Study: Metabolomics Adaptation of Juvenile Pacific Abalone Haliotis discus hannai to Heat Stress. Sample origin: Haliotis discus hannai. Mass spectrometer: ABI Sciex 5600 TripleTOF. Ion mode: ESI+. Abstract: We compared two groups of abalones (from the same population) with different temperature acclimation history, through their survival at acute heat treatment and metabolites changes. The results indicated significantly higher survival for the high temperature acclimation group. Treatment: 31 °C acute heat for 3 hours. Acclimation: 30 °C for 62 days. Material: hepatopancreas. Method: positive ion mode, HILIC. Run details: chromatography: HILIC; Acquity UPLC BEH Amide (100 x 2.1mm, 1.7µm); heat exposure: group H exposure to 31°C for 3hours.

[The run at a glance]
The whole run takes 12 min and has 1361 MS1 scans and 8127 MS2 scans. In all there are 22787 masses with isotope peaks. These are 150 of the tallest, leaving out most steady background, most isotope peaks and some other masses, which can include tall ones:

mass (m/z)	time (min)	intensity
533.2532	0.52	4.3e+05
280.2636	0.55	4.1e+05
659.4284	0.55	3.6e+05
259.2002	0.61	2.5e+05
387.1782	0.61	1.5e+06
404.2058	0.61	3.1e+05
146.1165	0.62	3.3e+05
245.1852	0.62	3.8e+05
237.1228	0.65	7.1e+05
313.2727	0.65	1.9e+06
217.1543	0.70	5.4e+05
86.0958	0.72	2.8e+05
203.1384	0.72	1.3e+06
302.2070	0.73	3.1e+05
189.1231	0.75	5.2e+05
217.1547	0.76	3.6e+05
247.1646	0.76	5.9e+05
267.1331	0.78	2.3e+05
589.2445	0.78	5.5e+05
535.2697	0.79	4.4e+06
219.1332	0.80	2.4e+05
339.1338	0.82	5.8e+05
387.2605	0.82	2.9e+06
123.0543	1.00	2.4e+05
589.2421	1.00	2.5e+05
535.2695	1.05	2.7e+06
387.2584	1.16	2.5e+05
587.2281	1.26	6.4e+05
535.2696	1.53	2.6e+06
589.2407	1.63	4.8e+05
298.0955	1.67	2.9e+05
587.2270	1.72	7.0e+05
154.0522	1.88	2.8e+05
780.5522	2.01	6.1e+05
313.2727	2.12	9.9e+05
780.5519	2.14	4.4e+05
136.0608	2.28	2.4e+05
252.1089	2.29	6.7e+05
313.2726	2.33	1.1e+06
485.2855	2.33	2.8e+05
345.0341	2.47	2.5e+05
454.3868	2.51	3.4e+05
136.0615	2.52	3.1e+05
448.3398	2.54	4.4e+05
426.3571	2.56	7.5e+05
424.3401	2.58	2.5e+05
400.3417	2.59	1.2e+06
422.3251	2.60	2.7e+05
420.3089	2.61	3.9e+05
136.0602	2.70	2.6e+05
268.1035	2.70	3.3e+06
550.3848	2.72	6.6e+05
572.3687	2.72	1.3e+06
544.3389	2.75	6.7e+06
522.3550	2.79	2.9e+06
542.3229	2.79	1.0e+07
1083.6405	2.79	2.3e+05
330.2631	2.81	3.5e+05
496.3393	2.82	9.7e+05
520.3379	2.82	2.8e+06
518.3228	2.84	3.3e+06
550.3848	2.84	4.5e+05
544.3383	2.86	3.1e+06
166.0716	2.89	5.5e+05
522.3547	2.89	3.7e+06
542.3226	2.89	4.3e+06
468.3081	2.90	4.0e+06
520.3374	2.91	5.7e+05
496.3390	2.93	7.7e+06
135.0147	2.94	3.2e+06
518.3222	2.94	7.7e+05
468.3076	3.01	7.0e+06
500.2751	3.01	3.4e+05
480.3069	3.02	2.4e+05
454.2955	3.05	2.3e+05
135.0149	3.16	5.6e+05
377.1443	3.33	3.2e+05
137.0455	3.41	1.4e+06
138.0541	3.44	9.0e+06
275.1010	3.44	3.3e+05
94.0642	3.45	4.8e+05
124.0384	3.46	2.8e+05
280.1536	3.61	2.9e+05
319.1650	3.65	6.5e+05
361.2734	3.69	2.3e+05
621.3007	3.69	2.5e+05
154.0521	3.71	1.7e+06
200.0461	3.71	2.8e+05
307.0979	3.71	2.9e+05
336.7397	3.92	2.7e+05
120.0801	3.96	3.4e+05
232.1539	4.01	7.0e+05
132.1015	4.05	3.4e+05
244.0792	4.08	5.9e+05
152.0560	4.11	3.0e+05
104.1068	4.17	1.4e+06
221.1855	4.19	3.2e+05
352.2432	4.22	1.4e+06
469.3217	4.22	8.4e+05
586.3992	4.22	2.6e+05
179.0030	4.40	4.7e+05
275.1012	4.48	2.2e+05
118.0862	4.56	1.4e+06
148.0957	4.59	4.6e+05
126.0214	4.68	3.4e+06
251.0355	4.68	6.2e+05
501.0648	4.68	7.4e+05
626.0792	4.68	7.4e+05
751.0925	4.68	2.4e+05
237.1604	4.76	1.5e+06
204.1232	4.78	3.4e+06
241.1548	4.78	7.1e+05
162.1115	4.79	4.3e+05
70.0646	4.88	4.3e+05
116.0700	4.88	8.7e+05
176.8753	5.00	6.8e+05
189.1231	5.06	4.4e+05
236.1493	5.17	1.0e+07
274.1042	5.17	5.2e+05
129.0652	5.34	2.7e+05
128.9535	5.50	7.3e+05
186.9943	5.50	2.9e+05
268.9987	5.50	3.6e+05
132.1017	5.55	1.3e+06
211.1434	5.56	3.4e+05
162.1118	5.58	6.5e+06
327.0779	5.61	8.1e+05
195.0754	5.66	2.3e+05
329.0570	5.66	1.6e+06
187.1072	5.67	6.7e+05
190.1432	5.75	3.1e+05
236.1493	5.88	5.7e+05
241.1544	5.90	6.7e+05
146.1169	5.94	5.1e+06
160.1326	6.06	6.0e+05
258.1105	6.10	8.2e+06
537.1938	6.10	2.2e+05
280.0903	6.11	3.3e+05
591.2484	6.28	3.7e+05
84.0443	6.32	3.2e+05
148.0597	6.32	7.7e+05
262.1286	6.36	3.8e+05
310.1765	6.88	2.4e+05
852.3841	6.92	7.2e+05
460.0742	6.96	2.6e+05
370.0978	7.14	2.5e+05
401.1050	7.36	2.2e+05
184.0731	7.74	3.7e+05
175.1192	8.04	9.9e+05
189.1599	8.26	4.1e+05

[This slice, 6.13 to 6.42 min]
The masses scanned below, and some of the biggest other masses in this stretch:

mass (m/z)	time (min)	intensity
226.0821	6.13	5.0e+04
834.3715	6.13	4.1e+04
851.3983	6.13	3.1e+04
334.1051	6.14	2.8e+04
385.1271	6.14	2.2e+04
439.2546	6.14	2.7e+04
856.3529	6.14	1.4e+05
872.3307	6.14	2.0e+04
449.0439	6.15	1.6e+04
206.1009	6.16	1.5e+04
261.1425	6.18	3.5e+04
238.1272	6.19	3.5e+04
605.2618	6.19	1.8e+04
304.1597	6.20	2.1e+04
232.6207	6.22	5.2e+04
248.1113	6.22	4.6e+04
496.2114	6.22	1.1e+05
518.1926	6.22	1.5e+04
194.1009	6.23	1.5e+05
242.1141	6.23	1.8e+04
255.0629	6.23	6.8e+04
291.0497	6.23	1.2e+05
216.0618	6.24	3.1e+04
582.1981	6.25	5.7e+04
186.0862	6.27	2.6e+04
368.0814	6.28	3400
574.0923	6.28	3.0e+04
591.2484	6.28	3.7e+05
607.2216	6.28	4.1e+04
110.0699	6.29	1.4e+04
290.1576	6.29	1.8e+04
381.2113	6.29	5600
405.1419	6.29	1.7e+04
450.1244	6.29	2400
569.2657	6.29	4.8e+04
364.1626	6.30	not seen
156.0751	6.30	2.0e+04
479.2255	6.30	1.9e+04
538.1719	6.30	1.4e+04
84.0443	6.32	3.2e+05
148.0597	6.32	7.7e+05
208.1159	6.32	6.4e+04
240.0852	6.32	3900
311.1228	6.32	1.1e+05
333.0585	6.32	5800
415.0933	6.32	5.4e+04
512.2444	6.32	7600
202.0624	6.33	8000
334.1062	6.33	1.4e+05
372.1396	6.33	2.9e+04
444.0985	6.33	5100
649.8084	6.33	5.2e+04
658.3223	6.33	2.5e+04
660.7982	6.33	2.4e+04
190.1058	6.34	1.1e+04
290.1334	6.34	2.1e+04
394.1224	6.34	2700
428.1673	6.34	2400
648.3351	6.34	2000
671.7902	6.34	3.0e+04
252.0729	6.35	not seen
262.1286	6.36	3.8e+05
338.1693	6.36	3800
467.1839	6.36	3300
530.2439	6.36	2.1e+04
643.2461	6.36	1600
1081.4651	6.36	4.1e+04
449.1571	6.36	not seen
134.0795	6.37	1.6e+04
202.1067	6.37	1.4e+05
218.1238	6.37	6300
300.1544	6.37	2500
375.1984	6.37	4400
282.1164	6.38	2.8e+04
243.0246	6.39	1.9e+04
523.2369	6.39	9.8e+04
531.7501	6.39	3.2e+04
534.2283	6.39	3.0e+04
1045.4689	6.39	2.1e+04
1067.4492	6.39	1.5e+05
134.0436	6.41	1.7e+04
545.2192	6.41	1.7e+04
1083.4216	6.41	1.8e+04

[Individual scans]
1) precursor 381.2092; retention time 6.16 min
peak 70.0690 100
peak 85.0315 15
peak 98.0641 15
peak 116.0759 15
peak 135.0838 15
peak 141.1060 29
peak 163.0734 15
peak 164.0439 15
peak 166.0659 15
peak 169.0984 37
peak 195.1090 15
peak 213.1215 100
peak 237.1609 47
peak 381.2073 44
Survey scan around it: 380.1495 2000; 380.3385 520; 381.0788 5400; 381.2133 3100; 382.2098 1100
Best ion formula, uncertain: C18H29N4O5+.

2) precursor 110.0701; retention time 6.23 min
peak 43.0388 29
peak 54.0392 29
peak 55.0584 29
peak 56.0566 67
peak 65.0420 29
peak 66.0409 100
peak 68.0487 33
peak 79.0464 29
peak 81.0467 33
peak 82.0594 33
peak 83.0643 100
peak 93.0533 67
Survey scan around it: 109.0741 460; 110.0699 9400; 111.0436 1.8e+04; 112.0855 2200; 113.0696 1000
The ion is C5H8N3+. Possibly formed in the source. Much of the strong signal is not assigned to this ion.

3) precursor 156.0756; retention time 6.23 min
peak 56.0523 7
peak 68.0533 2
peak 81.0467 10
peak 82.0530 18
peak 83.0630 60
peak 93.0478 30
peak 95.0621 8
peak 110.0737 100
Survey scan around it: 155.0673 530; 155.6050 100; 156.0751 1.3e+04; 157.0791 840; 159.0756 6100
histidine, C6H9N3O2, [M+H]+, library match (level 2). SMILES NC(Cc1c[nH]cn1)C(=O)O.
Fragment ions: 110.0737: C5H8N3+ histidine immonium; 95.0621: C5H7N2+ loss of CH3NO2; 81.0467: C4H5N2+ from *Cc1c[nH]cn1

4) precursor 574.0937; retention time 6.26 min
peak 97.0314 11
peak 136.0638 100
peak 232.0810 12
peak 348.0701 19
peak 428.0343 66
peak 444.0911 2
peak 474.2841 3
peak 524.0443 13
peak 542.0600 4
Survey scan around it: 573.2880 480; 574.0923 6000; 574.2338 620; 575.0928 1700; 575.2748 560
Ion C16H26N5O14P2+, likely [M+H]+ of C16H25N5O14P2; structure open. Likely class: Purine nucleotides.
Structure candidates for C16H25N5O14P2 [M+H]+, most likely first: CC1OC(OP(=O)(O)OP(=O)(O)OCC2OC(n3cnc4c(N)ncnc43)C(O)C2O)C(O)C(O)C1O (0.17); CC(OP(=O)(OCC1OC(n2cnc3c(N)ncnc32)C(O)C1O)OP(=O)(O)O)C(O)C(O)C(O)C=O (0.04); not listed (0.79)

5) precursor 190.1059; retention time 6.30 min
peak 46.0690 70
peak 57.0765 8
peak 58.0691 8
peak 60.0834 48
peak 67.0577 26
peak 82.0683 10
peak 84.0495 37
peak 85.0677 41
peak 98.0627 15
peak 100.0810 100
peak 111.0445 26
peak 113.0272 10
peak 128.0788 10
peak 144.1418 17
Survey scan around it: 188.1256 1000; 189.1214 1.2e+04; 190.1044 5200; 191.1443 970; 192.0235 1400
Best ion formula, uncertain: C8H16NO4+. Much of the strong signal is not assigned to this ion.

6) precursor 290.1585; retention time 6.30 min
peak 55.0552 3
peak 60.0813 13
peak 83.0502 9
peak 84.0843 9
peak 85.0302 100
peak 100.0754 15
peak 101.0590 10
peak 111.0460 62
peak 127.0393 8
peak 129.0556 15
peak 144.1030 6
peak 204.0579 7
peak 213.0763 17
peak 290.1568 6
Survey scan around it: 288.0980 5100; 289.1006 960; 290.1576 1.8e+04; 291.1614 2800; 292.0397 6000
Level 3: CAR 6:1;O2 | C13H23NO6 | [M+H]+. The places of the oxygens and of any double bond are not determined.
Fragment ions: 213.0763: C10H13O5+; 144.1030: C7H14NO2+; 129.0556: C6H9O3+; 127.0393: C6H7O3+; 111.0460: C6H7O2+; 101.0590: C5H9O2+; 100.0754: C5H10NO+; 85.0302: C4H5O2+; 83.0502: C5H7O+; 60.0813: C3H10N+

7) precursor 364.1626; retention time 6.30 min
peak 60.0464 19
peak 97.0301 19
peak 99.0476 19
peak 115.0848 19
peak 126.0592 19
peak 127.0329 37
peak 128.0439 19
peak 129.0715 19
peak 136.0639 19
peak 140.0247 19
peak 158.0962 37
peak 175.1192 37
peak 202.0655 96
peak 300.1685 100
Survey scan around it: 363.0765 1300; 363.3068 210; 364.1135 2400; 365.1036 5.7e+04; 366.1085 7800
Fragments with one fitting formula: 129.0715 C10H9+, 60.0464 C2H6NO+.

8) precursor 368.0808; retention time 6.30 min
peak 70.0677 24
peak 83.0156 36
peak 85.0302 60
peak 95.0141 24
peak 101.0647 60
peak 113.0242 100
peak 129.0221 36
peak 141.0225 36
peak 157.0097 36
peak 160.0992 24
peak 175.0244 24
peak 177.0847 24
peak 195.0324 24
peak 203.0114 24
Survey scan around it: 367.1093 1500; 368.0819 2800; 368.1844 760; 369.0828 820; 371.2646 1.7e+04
Fragments with one fitting formula: 113.0242 C5H5O3+, 95.0141 C5H3O2+, 85.0302 C4H5O2+.

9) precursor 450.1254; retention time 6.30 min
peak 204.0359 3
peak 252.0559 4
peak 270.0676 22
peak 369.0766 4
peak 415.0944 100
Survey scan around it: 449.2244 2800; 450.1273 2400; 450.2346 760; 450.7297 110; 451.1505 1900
Mass differences fit H2O + NH3 to 415.0944, C6H12O6 to 270.0676.

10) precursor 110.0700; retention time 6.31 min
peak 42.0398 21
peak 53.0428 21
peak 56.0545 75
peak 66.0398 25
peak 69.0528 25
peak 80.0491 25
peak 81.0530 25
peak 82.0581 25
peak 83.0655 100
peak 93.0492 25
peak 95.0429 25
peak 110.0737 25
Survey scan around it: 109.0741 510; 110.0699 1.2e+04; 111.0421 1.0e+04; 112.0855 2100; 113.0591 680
Best ion formula, uncertain: C5H8N3+. Possibly formed in the source. Much of the strong signal is not assigned to this ion.

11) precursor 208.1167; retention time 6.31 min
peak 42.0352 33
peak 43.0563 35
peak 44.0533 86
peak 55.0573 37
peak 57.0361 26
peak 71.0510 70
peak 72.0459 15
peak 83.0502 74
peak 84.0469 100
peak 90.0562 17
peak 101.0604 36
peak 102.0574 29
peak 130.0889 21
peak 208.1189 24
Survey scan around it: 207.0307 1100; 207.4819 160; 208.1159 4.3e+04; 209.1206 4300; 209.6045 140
Ion C8H18NO5+, likely [M+H]+ of C8H17NO5; structure open. Much of the strong signal is not assigned to this ion.

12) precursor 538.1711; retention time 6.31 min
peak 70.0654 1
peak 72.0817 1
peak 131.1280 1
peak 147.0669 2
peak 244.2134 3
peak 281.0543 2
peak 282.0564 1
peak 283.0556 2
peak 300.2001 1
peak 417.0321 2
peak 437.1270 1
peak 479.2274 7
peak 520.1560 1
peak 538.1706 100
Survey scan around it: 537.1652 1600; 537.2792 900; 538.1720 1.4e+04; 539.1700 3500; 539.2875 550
Fragments with one fitting formula: 72.0817 C4H10N+, 70.0654 C4H8N+.

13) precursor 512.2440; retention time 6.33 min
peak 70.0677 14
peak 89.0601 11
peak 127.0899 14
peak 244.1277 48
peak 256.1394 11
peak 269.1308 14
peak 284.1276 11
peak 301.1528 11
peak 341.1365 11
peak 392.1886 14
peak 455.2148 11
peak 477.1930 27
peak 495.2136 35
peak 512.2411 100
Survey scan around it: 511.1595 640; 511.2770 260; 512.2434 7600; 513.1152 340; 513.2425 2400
Fragments with one fitting formula: 89.0601 C4H9O2+.

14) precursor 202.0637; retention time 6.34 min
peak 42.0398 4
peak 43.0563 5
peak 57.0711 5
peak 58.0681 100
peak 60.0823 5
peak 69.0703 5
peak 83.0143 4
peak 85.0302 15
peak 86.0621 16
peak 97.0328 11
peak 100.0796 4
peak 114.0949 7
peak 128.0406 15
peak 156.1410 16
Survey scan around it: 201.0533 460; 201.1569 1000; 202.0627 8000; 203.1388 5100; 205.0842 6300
Fragments with one fitting formula: 86.0621 C4H8NO+, 85.0302 C4H5O2+, 69.0703 C5H9+, 60.0823 C3H10N+, 57.0711 C4H9+.

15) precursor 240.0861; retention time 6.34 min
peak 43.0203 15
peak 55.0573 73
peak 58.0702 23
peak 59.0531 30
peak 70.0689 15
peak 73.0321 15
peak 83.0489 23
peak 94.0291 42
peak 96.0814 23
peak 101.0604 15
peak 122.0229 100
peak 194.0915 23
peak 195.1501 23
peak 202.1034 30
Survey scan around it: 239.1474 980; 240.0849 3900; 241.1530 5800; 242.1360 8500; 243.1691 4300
Best ion formula, uncertain: C11H14NO5+. Much of the strong signal is not assigned to this ion.

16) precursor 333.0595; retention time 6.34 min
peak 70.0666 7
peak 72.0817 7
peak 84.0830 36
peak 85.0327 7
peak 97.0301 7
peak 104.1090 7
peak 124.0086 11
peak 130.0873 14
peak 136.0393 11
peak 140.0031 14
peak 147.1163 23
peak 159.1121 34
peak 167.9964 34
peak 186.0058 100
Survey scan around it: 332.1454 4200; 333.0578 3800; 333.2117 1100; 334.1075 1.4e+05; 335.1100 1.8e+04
Fragments with one fitting formula: 104.1090 C5H14NO+, 84.0830 C5H10N+, 72.0817 C4H10N+, 70.0666 C4H8N+.

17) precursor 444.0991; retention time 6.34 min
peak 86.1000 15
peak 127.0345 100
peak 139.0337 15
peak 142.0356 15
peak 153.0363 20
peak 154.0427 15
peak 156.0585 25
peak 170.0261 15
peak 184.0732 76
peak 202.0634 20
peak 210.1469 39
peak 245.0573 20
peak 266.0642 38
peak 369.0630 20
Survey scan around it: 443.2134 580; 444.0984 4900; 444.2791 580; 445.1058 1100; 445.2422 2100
Unassigned.

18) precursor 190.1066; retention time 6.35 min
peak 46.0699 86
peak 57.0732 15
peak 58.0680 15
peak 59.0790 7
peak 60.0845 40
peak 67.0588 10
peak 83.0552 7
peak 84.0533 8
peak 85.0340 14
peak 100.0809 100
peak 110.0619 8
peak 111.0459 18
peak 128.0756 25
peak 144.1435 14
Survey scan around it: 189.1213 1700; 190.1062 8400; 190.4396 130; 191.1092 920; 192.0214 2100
Best ion formula, uncertain: C8H16NO4+. Much of the strong signal is not assigned to this ion.

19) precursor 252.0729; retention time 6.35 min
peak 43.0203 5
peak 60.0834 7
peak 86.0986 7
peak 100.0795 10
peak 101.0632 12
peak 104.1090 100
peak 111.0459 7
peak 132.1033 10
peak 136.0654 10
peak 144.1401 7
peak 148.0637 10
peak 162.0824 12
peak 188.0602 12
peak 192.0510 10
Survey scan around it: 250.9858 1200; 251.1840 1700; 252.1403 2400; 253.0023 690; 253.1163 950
Mass differences fit CH2O2 + H2O to 188.0602.

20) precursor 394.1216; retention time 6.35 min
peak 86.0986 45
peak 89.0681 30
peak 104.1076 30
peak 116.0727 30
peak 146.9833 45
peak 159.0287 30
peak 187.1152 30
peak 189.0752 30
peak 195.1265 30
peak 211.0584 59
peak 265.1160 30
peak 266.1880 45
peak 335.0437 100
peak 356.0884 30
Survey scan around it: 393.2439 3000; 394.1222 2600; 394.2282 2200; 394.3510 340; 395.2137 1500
Fragments with one fitting formula: 116.0727 C5H10NO2+, 104.1076 C5H14NO+, 86.0986 C5H12N+. The spectrum may be mixed.

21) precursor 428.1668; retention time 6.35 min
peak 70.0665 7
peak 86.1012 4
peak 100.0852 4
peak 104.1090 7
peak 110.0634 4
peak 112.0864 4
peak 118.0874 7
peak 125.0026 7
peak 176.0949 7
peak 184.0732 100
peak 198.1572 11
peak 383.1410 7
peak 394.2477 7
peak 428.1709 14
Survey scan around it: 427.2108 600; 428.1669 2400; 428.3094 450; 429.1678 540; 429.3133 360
Candidate ion formulas, none certain: C19H30N3O4S2+ 0.14. Fragments with one fitting formula: 118.0874 C5H12NO2+, 104.1090 C5H14NO+, 70.0665 C4H8N+.

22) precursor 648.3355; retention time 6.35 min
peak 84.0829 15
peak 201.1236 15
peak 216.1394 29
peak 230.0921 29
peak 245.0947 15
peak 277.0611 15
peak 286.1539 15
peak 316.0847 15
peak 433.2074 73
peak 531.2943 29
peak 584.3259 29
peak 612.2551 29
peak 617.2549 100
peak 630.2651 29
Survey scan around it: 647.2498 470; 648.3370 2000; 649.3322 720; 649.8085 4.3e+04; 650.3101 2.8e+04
Mass differences fit CH2O2 + H2O to 584.3259. Fragments with one fitting formula: 84.0829 C5H10N+.

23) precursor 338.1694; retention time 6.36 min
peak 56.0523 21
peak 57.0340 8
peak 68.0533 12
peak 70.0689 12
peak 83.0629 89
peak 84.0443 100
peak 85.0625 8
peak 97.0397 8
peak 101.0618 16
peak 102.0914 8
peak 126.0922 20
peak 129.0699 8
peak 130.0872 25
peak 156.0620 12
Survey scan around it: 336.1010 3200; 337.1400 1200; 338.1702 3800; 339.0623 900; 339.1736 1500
Fragments with one fitting formula: 101.0618 C5H9O2+, 57.0340 C3H5O+.

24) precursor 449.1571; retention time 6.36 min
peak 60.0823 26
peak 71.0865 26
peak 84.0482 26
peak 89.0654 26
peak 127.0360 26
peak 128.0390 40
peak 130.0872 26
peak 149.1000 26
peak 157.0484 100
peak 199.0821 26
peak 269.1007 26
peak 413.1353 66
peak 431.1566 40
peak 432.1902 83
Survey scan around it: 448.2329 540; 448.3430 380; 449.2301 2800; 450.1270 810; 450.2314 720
Mass differences fit C6H12O6 to 269.1007. Fragments with one fitting formula: 71.0865 C5H11+, 60.0823 C3H10N+.

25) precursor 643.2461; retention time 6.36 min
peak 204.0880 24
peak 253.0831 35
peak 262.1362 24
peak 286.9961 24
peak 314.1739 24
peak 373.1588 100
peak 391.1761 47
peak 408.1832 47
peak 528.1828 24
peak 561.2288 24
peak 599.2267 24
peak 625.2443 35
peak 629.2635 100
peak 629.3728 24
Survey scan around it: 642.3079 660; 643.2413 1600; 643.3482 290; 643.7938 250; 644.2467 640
Mass differences fit H2O to 625.2443.

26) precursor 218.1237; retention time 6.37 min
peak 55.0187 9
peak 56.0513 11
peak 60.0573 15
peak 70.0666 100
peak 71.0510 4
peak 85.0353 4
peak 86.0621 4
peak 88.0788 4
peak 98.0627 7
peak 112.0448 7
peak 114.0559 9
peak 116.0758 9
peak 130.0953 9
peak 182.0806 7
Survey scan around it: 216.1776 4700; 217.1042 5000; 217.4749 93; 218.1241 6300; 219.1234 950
Best ion formula, uncertain: C7H16N5O3+. This spectrum alone may not be enough to confirm it.
Fragment ions: 114.0559: C5H8NO2+; 86.0621: C4H8NO+; 71.0510: C4H7O+; 70.0666: C4H8N+; 56.0513: C3H6N+; 55.0187: C3H3O+
Structure candidates for C7H15N5O3 [M+H]+, most likely first: carbamoyl 2-amino-5-(diaminomethylideneamino)pentanoate, NC(=O)OC(=O)C(N)CCCN=C(N)N (0.08); NC(=O)NC(CCCN=C(N)N)C(=O)O (0.06); not listed (0.86)

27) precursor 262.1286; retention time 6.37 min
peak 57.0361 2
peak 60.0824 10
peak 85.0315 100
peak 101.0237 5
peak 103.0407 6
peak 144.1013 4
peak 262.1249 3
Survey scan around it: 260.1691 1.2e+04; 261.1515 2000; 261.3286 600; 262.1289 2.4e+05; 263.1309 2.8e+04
Lipid CAR 4:1;O2 (C11H19NO6, [M+H]+), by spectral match.
Fragment ions: 103.0407: C4H7O3+; 101.0237: C4H5O3+; 60.0824: C3H10N+

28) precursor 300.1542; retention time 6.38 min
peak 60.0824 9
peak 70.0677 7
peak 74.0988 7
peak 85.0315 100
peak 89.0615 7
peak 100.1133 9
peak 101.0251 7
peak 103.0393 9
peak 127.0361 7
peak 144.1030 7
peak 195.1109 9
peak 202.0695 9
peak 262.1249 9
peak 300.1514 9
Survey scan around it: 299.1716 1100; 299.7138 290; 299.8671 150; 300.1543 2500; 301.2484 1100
Fragments with one fitting formula: 103.0393 C4H7O3+, 100.1133 C6H14N+, 89.0615 C4H9O2+, 60.0824 C3H10N+.

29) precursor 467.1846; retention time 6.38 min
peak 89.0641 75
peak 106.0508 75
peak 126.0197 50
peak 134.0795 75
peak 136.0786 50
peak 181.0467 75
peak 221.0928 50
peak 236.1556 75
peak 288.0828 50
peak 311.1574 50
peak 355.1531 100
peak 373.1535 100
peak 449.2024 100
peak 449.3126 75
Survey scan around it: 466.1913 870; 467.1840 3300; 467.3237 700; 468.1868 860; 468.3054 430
Fragments with one fitting formula: 126.0197 C5H4NO3+, 106.0508 C3H8NO3+.

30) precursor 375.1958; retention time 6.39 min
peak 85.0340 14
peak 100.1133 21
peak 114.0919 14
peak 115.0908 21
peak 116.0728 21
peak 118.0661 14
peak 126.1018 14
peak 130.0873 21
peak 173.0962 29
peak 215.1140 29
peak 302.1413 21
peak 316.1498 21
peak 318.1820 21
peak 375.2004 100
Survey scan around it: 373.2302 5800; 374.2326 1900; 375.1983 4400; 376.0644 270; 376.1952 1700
Fragments with one fitting formula: 118.0661 C8H8N+, 116.0728 C5H10NO2+, 100.1133 C6H14N+.

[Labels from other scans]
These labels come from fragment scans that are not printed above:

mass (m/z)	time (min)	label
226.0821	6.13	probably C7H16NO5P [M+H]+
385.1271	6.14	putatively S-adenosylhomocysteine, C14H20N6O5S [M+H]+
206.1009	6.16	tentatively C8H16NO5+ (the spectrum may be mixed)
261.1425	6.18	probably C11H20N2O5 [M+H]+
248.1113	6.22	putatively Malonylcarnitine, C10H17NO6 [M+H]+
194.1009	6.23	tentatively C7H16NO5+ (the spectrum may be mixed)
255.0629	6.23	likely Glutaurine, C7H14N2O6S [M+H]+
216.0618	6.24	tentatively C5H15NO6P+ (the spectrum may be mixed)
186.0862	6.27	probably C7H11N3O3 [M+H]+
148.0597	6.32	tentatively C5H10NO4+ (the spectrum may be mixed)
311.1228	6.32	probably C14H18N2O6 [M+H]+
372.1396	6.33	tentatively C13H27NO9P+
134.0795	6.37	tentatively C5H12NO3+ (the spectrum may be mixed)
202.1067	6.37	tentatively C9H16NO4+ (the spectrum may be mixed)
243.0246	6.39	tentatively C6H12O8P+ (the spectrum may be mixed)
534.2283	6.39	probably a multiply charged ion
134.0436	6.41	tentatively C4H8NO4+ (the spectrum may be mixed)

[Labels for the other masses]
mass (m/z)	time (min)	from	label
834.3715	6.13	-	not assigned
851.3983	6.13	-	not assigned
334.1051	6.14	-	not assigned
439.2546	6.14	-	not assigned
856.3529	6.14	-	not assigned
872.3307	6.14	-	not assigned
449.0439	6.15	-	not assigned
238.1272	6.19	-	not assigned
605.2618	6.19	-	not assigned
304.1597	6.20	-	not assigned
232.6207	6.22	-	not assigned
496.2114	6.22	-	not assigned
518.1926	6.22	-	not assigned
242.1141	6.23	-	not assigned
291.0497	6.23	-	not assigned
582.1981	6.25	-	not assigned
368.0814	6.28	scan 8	not assigned
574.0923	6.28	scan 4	probably C16H25N5O14P2 [M+H]+
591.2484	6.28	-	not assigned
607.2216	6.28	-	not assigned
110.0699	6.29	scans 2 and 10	probably C5H8N3+ (the spectrum may be mixed)
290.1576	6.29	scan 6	CAR 6:1;O2, C13H23NO6 [M+H]+
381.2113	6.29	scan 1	tentatively C18H29N4O5+
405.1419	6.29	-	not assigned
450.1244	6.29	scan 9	not assigned
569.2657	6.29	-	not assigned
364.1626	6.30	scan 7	not assigned
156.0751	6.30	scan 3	putatively histidine, C6H9N3O2 [M+H]+
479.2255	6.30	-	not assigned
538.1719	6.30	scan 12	not assigned
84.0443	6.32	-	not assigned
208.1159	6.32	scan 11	probably C8H17NO5 [M+H]+ (the spectrum may be mixed)
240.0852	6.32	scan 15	tentatively C11H14NO5+ (the spectrum may be mixed)
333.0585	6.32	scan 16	not assigned
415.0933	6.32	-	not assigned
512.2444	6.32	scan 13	not assigned
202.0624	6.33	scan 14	not assigned
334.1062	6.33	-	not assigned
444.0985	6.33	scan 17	not assigned
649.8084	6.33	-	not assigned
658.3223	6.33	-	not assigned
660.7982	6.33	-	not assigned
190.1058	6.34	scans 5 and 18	tentatively C8H16NO4+ (the spectrum may be mixed)
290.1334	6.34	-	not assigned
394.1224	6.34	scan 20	not assigned
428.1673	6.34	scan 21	not assigned
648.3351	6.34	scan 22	not assigned
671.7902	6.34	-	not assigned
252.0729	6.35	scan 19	not assigned
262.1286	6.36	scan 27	putatively CAR 4:1;O2, C11H19NO6 [M+H]+
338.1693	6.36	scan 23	not assigned
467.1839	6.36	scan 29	not assigned
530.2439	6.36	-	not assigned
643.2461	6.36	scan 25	not assigned
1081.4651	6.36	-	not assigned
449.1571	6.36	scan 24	not assigned
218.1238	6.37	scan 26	tentatively C7H16N5O3+
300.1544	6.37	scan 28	not assigned
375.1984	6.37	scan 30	not assigned
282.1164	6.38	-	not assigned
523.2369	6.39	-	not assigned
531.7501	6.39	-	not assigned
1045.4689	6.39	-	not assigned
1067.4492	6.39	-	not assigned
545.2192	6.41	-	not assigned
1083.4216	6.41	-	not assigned